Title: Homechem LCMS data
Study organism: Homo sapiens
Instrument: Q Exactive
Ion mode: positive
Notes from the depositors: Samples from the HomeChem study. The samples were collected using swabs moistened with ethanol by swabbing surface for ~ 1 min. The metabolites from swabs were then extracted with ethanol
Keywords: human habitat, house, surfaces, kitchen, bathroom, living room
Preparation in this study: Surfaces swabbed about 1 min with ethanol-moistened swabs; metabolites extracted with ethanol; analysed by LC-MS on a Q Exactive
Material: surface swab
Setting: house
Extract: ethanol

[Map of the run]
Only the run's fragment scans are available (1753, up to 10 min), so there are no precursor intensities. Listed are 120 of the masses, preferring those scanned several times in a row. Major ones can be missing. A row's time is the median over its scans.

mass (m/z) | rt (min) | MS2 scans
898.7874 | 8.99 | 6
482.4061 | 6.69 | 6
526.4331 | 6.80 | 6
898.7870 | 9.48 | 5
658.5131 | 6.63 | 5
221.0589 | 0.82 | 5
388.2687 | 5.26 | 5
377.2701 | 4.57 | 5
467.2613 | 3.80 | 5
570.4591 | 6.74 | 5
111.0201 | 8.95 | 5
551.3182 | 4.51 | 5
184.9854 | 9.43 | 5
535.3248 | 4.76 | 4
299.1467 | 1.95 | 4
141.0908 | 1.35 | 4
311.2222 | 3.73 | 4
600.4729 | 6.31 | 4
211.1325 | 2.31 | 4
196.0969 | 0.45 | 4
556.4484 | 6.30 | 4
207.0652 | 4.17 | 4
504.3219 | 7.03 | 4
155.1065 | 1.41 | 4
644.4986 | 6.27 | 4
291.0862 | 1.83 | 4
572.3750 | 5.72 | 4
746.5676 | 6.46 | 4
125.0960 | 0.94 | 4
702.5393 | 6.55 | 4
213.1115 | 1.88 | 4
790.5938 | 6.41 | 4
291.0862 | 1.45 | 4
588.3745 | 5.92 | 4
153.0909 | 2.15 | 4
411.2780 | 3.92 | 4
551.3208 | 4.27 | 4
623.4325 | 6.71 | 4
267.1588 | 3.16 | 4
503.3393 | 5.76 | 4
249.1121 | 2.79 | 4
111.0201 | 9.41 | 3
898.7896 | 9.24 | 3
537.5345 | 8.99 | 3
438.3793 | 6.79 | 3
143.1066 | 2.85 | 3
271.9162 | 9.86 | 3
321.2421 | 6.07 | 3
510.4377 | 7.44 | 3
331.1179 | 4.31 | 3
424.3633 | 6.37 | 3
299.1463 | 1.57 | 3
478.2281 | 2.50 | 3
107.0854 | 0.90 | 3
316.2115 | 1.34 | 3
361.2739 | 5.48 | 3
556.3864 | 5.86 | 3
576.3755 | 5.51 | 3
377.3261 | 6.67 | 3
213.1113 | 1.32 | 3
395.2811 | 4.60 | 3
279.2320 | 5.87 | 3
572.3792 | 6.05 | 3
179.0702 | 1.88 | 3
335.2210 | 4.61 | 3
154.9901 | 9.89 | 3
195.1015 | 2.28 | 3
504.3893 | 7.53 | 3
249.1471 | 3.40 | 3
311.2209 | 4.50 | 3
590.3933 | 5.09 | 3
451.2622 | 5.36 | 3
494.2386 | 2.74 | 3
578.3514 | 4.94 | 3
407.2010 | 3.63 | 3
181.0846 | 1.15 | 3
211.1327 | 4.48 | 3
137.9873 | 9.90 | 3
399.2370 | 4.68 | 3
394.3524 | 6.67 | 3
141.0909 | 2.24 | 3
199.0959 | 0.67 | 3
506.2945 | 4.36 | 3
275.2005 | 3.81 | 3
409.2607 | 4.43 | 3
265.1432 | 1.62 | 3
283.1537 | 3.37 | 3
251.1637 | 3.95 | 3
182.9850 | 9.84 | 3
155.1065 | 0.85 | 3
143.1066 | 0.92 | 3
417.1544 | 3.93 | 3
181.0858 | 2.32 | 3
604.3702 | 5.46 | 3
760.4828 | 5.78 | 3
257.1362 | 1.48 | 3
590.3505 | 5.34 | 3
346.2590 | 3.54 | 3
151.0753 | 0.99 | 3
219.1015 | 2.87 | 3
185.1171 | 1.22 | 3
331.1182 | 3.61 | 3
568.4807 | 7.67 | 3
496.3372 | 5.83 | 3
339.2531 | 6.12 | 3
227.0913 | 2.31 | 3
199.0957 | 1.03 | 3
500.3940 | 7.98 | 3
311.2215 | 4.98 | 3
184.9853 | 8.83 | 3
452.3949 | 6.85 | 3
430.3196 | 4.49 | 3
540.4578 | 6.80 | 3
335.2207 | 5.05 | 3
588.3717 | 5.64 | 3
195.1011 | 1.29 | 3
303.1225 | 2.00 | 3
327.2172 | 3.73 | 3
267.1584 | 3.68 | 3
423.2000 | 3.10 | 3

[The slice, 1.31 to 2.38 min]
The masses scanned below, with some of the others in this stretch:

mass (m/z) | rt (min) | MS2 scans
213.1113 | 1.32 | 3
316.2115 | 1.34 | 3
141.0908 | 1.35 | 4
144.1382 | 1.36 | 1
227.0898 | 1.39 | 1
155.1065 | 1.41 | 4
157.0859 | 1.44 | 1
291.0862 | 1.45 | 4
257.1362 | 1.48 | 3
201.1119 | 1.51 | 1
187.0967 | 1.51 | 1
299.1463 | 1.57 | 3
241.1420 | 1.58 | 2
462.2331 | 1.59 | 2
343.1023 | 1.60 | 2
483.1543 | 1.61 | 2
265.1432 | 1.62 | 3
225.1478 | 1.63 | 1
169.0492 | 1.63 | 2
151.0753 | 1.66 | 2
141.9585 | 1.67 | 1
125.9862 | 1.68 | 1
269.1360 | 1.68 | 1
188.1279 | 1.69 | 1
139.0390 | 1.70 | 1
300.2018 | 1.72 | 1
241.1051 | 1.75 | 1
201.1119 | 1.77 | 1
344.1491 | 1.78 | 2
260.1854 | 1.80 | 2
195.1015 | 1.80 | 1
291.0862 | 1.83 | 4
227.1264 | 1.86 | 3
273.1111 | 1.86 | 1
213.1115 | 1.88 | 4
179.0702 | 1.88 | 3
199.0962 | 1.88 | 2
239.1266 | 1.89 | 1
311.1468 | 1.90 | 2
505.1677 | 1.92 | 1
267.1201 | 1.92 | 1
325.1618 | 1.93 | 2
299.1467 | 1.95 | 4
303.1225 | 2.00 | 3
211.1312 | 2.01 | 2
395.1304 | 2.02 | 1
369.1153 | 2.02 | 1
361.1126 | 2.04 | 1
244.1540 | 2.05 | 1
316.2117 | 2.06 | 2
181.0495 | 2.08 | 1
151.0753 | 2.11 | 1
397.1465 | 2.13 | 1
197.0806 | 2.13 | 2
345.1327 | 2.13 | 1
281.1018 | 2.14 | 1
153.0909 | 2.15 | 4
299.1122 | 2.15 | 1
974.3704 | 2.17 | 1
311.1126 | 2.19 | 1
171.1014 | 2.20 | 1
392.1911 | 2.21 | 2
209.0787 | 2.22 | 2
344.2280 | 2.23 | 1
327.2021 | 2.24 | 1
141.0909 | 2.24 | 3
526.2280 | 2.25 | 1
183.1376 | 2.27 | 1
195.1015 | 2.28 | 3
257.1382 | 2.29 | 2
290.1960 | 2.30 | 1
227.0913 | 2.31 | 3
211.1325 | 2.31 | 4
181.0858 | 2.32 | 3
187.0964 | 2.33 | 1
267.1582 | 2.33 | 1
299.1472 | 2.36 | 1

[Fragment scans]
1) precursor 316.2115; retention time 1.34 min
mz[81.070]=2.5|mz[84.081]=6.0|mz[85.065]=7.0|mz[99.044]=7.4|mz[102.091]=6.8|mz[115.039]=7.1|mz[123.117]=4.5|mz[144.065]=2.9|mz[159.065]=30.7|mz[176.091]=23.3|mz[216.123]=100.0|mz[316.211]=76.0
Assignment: [M+H]+ of C16H29NO5; best candidate, uncertain: COC(=O)CCC(=O)OCCN1C(C)(C)CC(O)CC1(C)C.
Structure candidates for C16H29NO5 [M+H]+, most likely first: COC(=O)CCC(=O)OCCN1C(C)(C)CC(O)CC1(C)C: 66%; C=C(CC(=O)OC)OOCCN1C(C)(C)CC(O)CC1(C)C: 6%; COC(=O)CCC(=O)OCCN1C(C)(C)CCC(O)C1(C)C: 3%; none of these: 25%
Peaks: 84.081 = C5H10N+; 85.065 = C5H9O+; 99.044 = C5H7O2+; 102.091 = C5H12NO+; 115.039 = C5H7O3+; 123.117 = C9H15+; 159.065 = C7H11O4+; 176.091 = C7H14NO4+; 216.123 = C10H18NO4+; 316.211 = precursor

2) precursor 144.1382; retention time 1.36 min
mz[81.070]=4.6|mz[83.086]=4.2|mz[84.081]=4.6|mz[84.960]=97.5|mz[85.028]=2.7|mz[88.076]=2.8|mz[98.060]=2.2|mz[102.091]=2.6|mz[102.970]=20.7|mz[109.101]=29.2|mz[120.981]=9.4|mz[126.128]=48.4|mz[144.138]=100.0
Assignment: Likely formula C8H17NO ([M+H]+, ion C8H18NO+).

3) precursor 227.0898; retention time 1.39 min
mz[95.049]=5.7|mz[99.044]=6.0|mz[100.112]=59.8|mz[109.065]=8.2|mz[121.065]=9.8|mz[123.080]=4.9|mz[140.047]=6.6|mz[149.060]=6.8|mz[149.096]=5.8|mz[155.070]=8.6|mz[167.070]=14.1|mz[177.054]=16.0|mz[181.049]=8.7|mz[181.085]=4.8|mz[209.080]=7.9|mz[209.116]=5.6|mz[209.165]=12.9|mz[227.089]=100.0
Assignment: Precursor loses H2O to 209.080. By mass alone: 155.070 C8H11O3+, 149.096 C10H13O+, 121.065 C8H9O+, 109.065 C7H9O+, 99.044 C5H7O2+, 95.049 C6H7O+. No confident formula. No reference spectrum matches.

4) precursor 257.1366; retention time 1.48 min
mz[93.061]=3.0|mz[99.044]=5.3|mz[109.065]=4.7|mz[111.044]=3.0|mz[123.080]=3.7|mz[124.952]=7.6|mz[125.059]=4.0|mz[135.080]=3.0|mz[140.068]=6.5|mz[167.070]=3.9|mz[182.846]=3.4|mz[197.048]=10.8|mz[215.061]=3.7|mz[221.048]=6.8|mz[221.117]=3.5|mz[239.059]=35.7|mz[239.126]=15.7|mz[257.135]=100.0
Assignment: Best ion formula, uncertain: C11H22NaO5+. A better scan would help confirm this.

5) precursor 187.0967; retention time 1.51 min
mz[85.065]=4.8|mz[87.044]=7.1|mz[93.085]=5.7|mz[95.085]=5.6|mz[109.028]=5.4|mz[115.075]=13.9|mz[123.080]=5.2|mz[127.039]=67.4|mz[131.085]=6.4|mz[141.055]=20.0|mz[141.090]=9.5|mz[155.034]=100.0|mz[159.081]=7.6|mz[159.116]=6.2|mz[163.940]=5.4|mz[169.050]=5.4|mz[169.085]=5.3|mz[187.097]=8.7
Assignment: Likely formula C9H14O4 ([M+H]+, ion C9H15O4+).
Peaks: 85.065 = C5H9O+; 87.044 = C4H7O2+; 95.085 = C7H11+; 109.028 = C6H5O2+; 115.075 = C6H11O2+; 127.039 = C6H7O3+; 141.055 = C7H9O3+; 141.090 = C8H13O2+; 169.085 = C9H13O3+; 187.097 = precursor

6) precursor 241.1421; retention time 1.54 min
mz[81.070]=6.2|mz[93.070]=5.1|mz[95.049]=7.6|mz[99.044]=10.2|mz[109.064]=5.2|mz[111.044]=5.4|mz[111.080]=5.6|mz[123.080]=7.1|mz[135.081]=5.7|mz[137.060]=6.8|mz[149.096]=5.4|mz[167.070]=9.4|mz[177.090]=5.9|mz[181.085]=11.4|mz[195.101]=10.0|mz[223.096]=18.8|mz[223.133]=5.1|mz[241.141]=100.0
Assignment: Precursor loses H2O to 223.133, C2H6O to 195.101. By mass alone: 149.096 C10H13O+, 111.080 C7H11O+, 111.044 C6H7O2+, 109.064 C7H9O+, 99.044 C5H7O2+, 95.049 C6H7O+, 93.070 C7H9+, 81.070 C6H9+. No confident formula. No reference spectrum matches.

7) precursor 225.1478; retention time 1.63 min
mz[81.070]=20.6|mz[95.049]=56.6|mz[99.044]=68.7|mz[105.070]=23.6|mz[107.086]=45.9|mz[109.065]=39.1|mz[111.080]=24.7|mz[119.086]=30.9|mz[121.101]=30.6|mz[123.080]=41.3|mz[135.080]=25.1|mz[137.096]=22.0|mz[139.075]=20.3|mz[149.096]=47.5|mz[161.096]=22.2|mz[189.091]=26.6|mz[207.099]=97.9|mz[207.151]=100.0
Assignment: Likely formula C13H20O3 ([M+H]+, ion C13H21O3+). A better scan would help confirm this.
Peaks: 81.070 = C6H9+; 95.049 = C6H7O+; 99.044 = C5H7O2+; 105.070 = C8H9+; 107.086 = C8H11+; 109.065 = C7H9O+; 111.080 = C7H11O+; 119.086 = C9H11+; 137.096 = C9H13O+; 139.075 = C8H11O2+; 149.096 = C10H13O+; 161.096 = C11H13O+

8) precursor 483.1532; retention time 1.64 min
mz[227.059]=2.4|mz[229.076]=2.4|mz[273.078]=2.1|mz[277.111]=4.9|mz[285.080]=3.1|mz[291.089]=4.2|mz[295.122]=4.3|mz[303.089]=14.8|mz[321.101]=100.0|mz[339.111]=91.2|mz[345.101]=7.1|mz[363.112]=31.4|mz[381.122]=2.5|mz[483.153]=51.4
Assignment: Precursor loses C6H10O5 to 321.101, C6H12O6 to 303.089. No confident formula. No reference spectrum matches.

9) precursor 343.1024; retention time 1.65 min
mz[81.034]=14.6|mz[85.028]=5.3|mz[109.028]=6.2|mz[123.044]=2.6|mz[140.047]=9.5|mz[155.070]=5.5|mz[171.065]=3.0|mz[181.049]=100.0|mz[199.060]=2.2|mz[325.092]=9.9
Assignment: [M+H-H2O]+ of C15H20O10; a weak lead is COc1cc(C(=O)OCC2OC(O)C(O)C(O)C2O)cc(OC)c1O or something close to it. Likely class: Tannins.
Peaks: 81.034 = C5H5O+; 85.028 = C4H5O2+; 109.028 = C6H5O2+; 155.070 = C8H11O3+; 181.049 = C9H9O4+; 325.092 = C15H17O8+

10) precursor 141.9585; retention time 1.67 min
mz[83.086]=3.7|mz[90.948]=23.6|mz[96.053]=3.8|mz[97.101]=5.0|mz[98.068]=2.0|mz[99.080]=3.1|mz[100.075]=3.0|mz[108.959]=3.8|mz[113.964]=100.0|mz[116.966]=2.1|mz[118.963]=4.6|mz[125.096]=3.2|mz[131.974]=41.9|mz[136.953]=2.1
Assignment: Likely inorganic or metal-containing ion.

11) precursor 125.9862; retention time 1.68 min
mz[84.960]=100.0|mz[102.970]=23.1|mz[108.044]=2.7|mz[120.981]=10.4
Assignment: Reads as calcium adduct ion (CaC3H4NO2+).

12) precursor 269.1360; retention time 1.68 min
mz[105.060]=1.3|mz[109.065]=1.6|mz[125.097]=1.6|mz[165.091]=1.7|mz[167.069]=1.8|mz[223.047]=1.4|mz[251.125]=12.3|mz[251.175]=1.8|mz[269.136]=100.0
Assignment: Best ion formula, uncertain: C12H22NaO5+.
Peaks: 109.065 = C7H9O+; 165.091 = C10H13O2+; 167.069 = C9H11O3+; 251.125 = C12H20NaO4+; 269.136 = precursor

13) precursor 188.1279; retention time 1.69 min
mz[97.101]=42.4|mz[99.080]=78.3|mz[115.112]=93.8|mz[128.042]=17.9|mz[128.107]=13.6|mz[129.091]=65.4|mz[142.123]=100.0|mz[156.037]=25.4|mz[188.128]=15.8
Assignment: [M+H]+ of C9H17NO3; best candidate, uncertain: 2-amino-4-oxononanoic acid, CCCCCC(=O)CC(N)C(=O)O. Likely class: Carboxylic acids and derivatives.
Structure candidates for C9H17NO3 [M+H]+, most likely first: 2-amino-4-oxononanoic acid, CCCCCC(=O)CC(N)C(=O)O: 52%; none of these: 48%
Peaks: 97.101 = C7H13+; 99.080 = C6H11O+; 115.112 = C7H15O+; 128.107 = C7H14NO+; 129.091 = C7H13O2+; 142.123 = C8H16NO+; 188.128 = precursor

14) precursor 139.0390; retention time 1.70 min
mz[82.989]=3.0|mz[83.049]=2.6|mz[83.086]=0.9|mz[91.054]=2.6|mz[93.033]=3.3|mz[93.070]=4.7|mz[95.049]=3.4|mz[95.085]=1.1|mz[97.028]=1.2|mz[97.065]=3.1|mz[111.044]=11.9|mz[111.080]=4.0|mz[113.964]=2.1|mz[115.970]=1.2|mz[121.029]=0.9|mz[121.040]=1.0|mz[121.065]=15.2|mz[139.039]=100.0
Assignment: Ion formula C7H7O3+; adduct and structure open.

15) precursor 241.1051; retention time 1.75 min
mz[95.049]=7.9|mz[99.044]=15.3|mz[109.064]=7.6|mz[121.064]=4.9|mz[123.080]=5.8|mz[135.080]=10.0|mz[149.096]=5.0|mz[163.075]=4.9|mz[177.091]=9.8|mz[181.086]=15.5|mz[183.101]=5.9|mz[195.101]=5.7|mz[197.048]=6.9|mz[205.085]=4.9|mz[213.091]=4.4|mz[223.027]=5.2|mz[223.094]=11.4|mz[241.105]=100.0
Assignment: Best ion formula, uncertain: C10H18NaO5+. Another ion of the same compound would help confirm this.
Peaks: 95.049 = C6H7O+; 99.044 = C5H7O2+; 109.064 = C7H9O+; 121.064 = C8H9O+; 149.096 = C10H13O+; 163.075 = C10H11O2+; 181.086 = C10H13O3+; 183.101 = C10H15O3+; 223.094 = C10H16NaO4+; 241.105 = precursor

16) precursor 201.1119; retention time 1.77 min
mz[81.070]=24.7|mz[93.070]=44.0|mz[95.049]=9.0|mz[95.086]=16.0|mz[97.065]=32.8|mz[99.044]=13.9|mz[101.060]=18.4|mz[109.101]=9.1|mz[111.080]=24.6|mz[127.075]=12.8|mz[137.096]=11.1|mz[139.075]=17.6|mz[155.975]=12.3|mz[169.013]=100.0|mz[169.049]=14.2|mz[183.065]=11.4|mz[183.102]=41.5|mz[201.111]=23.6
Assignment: Ion formula C10H17O4+; adduct and structure open. A better scan would help confirm this.
Peaks: 81.070 = C6H9+; 93.070 = C7H9+; 95.049 = C6H7O+; 95.086 = C7H11+; 97.065 = C6H9O+; 99.044 = C5H7O2+; 101.060 = C5H9O2+; 109.101 = C8H13+; 111.080 = C7H11O+; 127.075 = C7H11O2+; 137.096 = C9H13O+; 139.075 = C8H11O2+; 183.102 = C10H15O3+; 201.111 = precursor

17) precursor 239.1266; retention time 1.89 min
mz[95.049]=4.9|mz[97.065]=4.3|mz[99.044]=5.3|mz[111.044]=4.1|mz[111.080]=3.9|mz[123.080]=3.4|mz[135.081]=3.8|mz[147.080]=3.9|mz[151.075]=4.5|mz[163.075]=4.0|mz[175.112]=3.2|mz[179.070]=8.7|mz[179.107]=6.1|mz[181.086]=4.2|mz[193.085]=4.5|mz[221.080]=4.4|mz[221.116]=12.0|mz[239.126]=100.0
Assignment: Precursor loses H2O to 221.116, C2H6O to 193.085. By mass alone: 111.080 C7H11O+, 111.044 C6H7O2+, 99.044 C5H7O2+, 97.065 C6H9O+, 95.049 C6H7O+. No confident formula. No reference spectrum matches.

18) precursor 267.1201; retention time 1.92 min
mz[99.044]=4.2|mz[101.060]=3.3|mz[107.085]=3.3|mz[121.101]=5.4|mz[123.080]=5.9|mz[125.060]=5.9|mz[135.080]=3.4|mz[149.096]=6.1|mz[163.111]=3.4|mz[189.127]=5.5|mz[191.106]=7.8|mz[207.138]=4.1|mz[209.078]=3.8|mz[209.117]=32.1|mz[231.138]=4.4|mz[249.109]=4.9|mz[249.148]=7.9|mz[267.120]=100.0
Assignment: Likely formula C12H20O5 ([M+Na]+, ion C12H20NaO5+).
Peaks: 99.044 = C5H7O2+; 101.060 = C5H9O2+; 107.085 = C8H11+; 125.060 = C7H9O2+; 149.096 = C10H13O+; 163.111 = C11H15O+; 191.106 = C12H15O2+; 209.078 = C9H14NaO4+; 209.117 = C12H17O3+; 249.109 = C12H18NaO4+; 267.120 = precursor

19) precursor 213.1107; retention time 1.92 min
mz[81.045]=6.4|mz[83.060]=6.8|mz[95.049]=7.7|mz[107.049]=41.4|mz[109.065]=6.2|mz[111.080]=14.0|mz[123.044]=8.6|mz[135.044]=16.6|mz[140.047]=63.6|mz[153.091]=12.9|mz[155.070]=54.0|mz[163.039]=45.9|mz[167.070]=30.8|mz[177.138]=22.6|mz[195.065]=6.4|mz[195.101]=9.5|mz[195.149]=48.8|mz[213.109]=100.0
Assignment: Precursor loses H2O to 195.101, C2H6O to 167.070, C2H4O2 to 153.091. By mass alone: 155.070 C8H11O3+, 123.044 C7H7O2+, 111.080 C7H11O+, 109.065 C7H9O+, 107.049 C7H7O+, 95.049 C6H7O+, 83.060 C4H7N2+, 81.045 C4H5N2+. No confident formula. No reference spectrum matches.

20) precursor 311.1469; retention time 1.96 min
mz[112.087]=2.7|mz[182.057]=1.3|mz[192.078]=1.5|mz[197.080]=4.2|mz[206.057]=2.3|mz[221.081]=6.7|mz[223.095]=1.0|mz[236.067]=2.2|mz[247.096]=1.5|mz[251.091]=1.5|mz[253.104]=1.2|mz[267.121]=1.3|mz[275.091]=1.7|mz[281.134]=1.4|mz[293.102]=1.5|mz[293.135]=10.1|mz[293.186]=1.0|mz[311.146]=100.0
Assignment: Best ion formula, uncertain: C14H24NaO6+.

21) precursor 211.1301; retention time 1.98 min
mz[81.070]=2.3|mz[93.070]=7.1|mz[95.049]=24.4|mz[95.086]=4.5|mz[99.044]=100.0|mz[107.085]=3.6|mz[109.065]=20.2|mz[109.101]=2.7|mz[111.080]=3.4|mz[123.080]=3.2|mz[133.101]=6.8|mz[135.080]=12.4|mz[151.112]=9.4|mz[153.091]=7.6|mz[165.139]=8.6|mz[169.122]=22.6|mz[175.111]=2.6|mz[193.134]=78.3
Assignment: By mass alone: 169.122 C10H17O2+, 165.139 C10H17N2+. No confident formula. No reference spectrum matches.

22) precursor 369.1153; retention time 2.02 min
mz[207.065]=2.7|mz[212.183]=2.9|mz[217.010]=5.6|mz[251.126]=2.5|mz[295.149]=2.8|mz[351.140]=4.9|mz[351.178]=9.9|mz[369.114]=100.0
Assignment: Ion formula C15H22NaO9+; adduct and structure open. A better scan would help confirm this.

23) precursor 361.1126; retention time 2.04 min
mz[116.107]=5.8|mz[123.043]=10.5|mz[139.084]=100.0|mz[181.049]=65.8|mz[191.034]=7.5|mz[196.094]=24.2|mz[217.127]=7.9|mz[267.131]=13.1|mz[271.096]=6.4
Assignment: Likely formula C15H20O10 ([M+H]+, ion C15H21O10+).

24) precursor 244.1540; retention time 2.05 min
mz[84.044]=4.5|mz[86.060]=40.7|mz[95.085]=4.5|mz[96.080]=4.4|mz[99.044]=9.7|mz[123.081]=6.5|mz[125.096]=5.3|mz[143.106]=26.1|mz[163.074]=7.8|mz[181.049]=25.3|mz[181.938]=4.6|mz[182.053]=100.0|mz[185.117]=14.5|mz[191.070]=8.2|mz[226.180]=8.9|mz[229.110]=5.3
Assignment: Best ion formula, uncertain: C12H22NO4+. Another ion of the same compound would help confirm this.

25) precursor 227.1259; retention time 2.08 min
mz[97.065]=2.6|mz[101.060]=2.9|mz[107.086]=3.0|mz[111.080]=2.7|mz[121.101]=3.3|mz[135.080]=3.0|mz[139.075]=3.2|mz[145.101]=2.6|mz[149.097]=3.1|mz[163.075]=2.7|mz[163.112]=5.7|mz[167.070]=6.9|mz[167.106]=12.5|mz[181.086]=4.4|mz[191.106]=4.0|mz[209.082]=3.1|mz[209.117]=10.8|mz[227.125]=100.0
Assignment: Best ion formula, uncertain: C10H20NaO4+. This spectrum alone may not be enough to confirm it.
Peaks: 97.065 = C6H9O+; 101.060 = C5H9O2+; 107.086 = C8H11+; 111.080 = C7H11O+; 139.075 = C8H11O2+; 149.097 = C10H13O+; 167.106 = C10H15O2+; 227.125 = precursor

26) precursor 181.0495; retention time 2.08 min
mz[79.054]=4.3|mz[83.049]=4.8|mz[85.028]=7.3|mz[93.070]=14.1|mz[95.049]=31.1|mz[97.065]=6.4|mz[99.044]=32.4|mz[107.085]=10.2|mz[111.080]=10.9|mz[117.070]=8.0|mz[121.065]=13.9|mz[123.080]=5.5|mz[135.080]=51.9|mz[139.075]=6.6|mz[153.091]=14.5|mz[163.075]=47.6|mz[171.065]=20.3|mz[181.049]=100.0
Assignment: Ion formula C9H9O4+; adduct and structure open.

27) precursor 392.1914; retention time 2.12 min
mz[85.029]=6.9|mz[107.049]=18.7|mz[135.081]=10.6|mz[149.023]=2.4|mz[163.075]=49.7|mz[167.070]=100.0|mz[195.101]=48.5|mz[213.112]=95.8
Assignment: [M+NH4]+ of C17H26O9; a weak lead is Dihydrosyringin, COc1cc(CCCO)cc(OC)c1OC1OC(CO)C(O)C(O)C1O or something close to it. Likely class: Organooxygen compounds.
Peaks: 85.029 = C4H5O2+; 107.049 = C7H7O+; 163.075 = C10H11O2+; 167.070 = C9H11O3+; 195.101 = C11H15O3+; 213.112 = C11H17O4+

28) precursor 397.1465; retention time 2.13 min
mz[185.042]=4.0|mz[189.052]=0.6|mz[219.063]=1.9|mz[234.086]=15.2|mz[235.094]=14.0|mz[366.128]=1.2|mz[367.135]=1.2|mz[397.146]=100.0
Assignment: [M+Na]+ of C17H26O9; a weak lead is Dihydrosyringin, COc1cc(CCCO)cc(OC)c1OC1OC(CO)C(O)C(O)C1O or something close to it. Likely class: Organooxygen compounds.
Peaks: 185.042 = C6H10NaO5+; 219.063 = C10H12NaO4+; 234.086 = C11H15NaO4+•; 235.094 = C11H16NaO4+; 367.135 = C16H24NaO8+; 397.146 = precursor

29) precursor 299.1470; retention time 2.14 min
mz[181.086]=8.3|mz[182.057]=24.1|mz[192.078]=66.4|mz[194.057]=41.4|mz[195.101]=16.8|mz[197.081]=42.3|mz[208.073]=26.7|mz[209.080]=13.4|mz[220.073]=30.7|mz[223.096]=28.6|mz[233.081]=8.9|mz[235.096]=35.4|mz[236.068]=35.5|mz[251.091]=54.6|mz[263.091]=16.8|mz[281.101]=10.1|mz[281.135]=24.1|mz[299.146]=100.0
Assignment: Best ion formula, uncertain: C13H24NaO6+. A better scan would help confirm this.

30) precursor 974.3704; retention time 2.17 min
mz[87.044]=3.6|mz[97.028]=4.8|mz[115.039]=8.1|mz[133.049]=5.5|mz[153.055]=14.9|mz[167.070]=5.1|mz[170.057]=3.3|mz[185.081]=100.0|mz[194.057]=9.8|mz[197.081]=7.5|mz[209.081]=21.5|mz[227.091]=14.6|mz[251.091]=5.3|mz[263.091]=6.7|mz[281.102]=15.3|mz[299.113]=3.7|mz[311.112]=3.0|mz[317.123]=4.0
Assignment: Best ion formula, uncertain: C40H64NO26+.
Peaks: 97.028 = C5H5O2+; 115.039 = C5H7O3+; 133.049 = C5H9O4+; 153.055 = C8H9O3+; 167.070 = C9H11O3+; 185.081 = C9H13O4+; 197.081 = C10H13O4+; 209.081 = C11H13O4+; 227.091 = C11H15O5+; 251.091 = C13H15O5+; 263.091 = C14H15O5+; 281.102 = C14H17O6+

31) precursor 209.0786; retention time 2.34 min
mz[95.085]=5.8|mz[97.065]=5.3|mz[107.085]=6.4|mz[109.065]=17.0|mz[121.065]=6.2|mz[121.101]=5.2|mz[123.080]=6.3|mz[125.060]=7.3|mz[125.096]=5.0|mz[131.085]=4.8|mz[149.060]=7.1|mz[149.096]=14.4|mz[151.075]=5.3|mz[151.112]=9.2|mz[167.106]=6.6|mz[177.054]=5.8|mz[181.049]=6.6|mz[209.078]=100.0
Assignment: Likely formula C9H14O4 ([M+Na]+, ion C9H14NaO4+). Another ion of the same compound would help confirm this.
Peaks: 95.085 = C7H11+; 97.065 = C6H9O+; 107.085 = C8H11+; 109.065 = C7H9O+; 121.065 = C8H9O+; 125.060 = C7H9O2+; 149.060 = C9H9O2+; 151.075 = C9H11O2+; 209.078 = precursor

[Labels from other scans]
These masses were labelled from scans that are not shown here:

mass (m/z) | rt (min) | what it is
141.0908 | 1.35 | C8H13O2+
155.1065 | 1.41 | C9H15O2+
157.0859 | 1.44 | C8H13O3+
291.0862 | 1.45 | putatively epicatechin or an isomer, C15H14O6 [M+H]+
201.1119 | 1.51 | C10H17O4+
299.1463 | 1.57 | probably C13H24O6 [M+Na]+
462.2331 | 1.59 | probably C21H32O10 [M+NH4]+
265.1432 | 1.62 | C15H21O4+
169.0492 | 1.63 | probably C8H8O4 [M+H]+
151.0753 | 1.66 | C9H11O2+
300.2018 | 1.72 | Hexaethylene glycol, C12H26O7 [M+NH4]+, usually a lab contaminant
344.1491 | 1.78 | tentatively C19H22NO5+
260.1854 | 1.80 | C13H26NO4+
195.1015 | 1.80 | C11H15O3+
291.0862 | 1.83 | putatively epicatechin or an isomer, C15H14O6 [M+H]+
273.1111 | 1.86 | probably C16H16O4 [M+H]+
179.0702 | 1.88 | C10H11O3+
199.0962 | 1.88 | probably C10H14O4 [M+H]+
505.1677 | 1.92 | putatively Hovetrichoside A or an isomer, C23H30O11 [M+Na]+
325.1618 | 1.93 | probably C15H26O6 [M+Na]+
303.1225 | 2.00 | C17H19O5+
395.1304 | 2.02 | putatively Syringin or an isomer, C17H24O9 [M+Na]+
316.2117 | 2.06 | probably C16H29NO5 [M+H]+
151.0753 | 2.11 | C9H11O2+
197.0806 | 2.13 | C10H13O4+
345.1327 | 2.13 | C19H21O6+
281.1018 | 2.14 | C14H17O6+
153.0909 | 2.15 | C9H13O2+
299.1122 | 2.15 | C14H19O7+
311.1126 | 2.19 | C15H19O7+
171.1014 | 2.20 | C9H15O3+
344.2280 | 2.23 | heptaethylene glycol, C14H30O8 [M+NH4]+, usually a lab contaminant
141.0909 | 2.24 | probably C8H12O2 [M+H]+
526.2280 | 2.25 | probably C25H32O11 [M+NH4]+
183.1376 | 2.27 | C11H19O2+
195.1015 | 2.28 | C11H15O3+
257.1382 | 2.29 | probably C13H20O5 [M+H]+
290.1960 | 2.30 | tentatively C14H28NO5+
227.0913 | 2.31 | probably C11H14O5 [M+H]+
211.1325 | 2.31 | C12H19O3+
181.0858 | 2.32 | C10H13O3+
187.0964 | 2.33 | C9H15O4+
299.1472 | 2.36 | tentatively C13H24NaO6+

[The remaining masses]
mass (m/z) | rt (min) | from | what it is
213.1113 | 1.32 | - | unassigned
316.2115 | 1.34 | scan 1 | tentatively COC(=O)CCC(=O)OCCN1C(C)(C)CC(O)CC1(C)C, C16H29NO5 [M+H]+, usually a lab contaminant
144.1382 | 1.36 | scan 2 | probably C8H17NO [M+H]+
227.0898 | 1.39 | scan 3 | unassigned
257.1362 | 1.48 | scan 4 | tentatively C11H22NaO5+
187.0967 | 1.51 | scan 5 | probably C9H14O4 [M+H]+
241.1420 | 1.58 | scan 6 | unassigned
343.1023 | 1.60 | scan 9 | tentatively COc1cc(C(=O)OCC2OC(O)C(O)C(O)C2O)cc(OC)c1O or an isomer, C15H20O10 [M+H-H2O]+
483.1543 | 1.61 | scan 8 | unassigned
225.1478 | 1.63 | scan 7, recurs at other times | probably C13H20O3 [M+H]+ (perhaps background, or a peak's tail)
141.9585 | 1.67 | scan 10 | probably an inorganic or metal-containing ion
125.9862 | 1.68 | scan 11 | probably a calcium adduct ion
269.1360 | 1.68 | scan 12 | tentatively C12H22NaO5+
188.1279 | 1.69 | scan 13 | tentatively 2-amino-4-oxononanoic acid, C9H17NO3 [M+H]+
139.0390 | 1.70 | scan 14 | probably C7H7O3+
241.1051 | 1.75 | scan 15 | tentatively C10H18NaO5+
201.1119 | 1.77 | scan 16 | probably C10H17O4+
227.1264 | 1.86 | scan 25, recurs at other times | tentatively C10H20NaO4+ (perhaps background, or a peak's tail)
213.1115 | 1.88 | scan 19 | unassigned
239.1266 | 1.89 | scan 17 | unassigned
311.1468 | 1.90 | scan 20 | tentatively C14H24NaO6+
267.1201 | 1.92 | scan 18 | probably C12H20O5 [M+Na]+
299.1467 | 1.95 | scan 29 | tentatively C13H24NaO6+
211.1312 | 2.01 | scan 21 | unassigned
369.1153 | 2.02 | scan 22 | probably C15H22NaO9+
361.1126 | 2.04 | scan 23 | probably C15H20O10 [M+H]+
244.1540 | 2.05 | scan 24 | tentatively C12H22NO4+
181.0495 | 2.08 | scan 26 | probably C9H9O4+
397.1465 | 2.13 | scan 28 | tentatively Dihydrosyringin or an isomer, C17H26O9 [M+Na]+
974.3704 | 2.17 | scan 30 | tentatively C40H64NO26+
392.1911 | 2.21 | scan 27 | tentatively Dihydrosyringin or an isomer, C17H26O9 [M+NH4]+
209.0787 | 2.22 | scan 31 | probably C9H14O4 [M+Na]+
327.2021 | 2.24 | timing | probably [M+H]+ of the molecule that gives 344.2280 (heptaethylene glycol), usually a lab contaminant
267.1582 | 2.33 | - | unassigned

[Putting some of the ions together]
- At 2.23 min, 2 masses probably come from one molecule, heptaethylene glycol (C14H30O8), usually a lab contaminant: 344.2280 [M+NH4]+ and 327.2021 [M+H]+.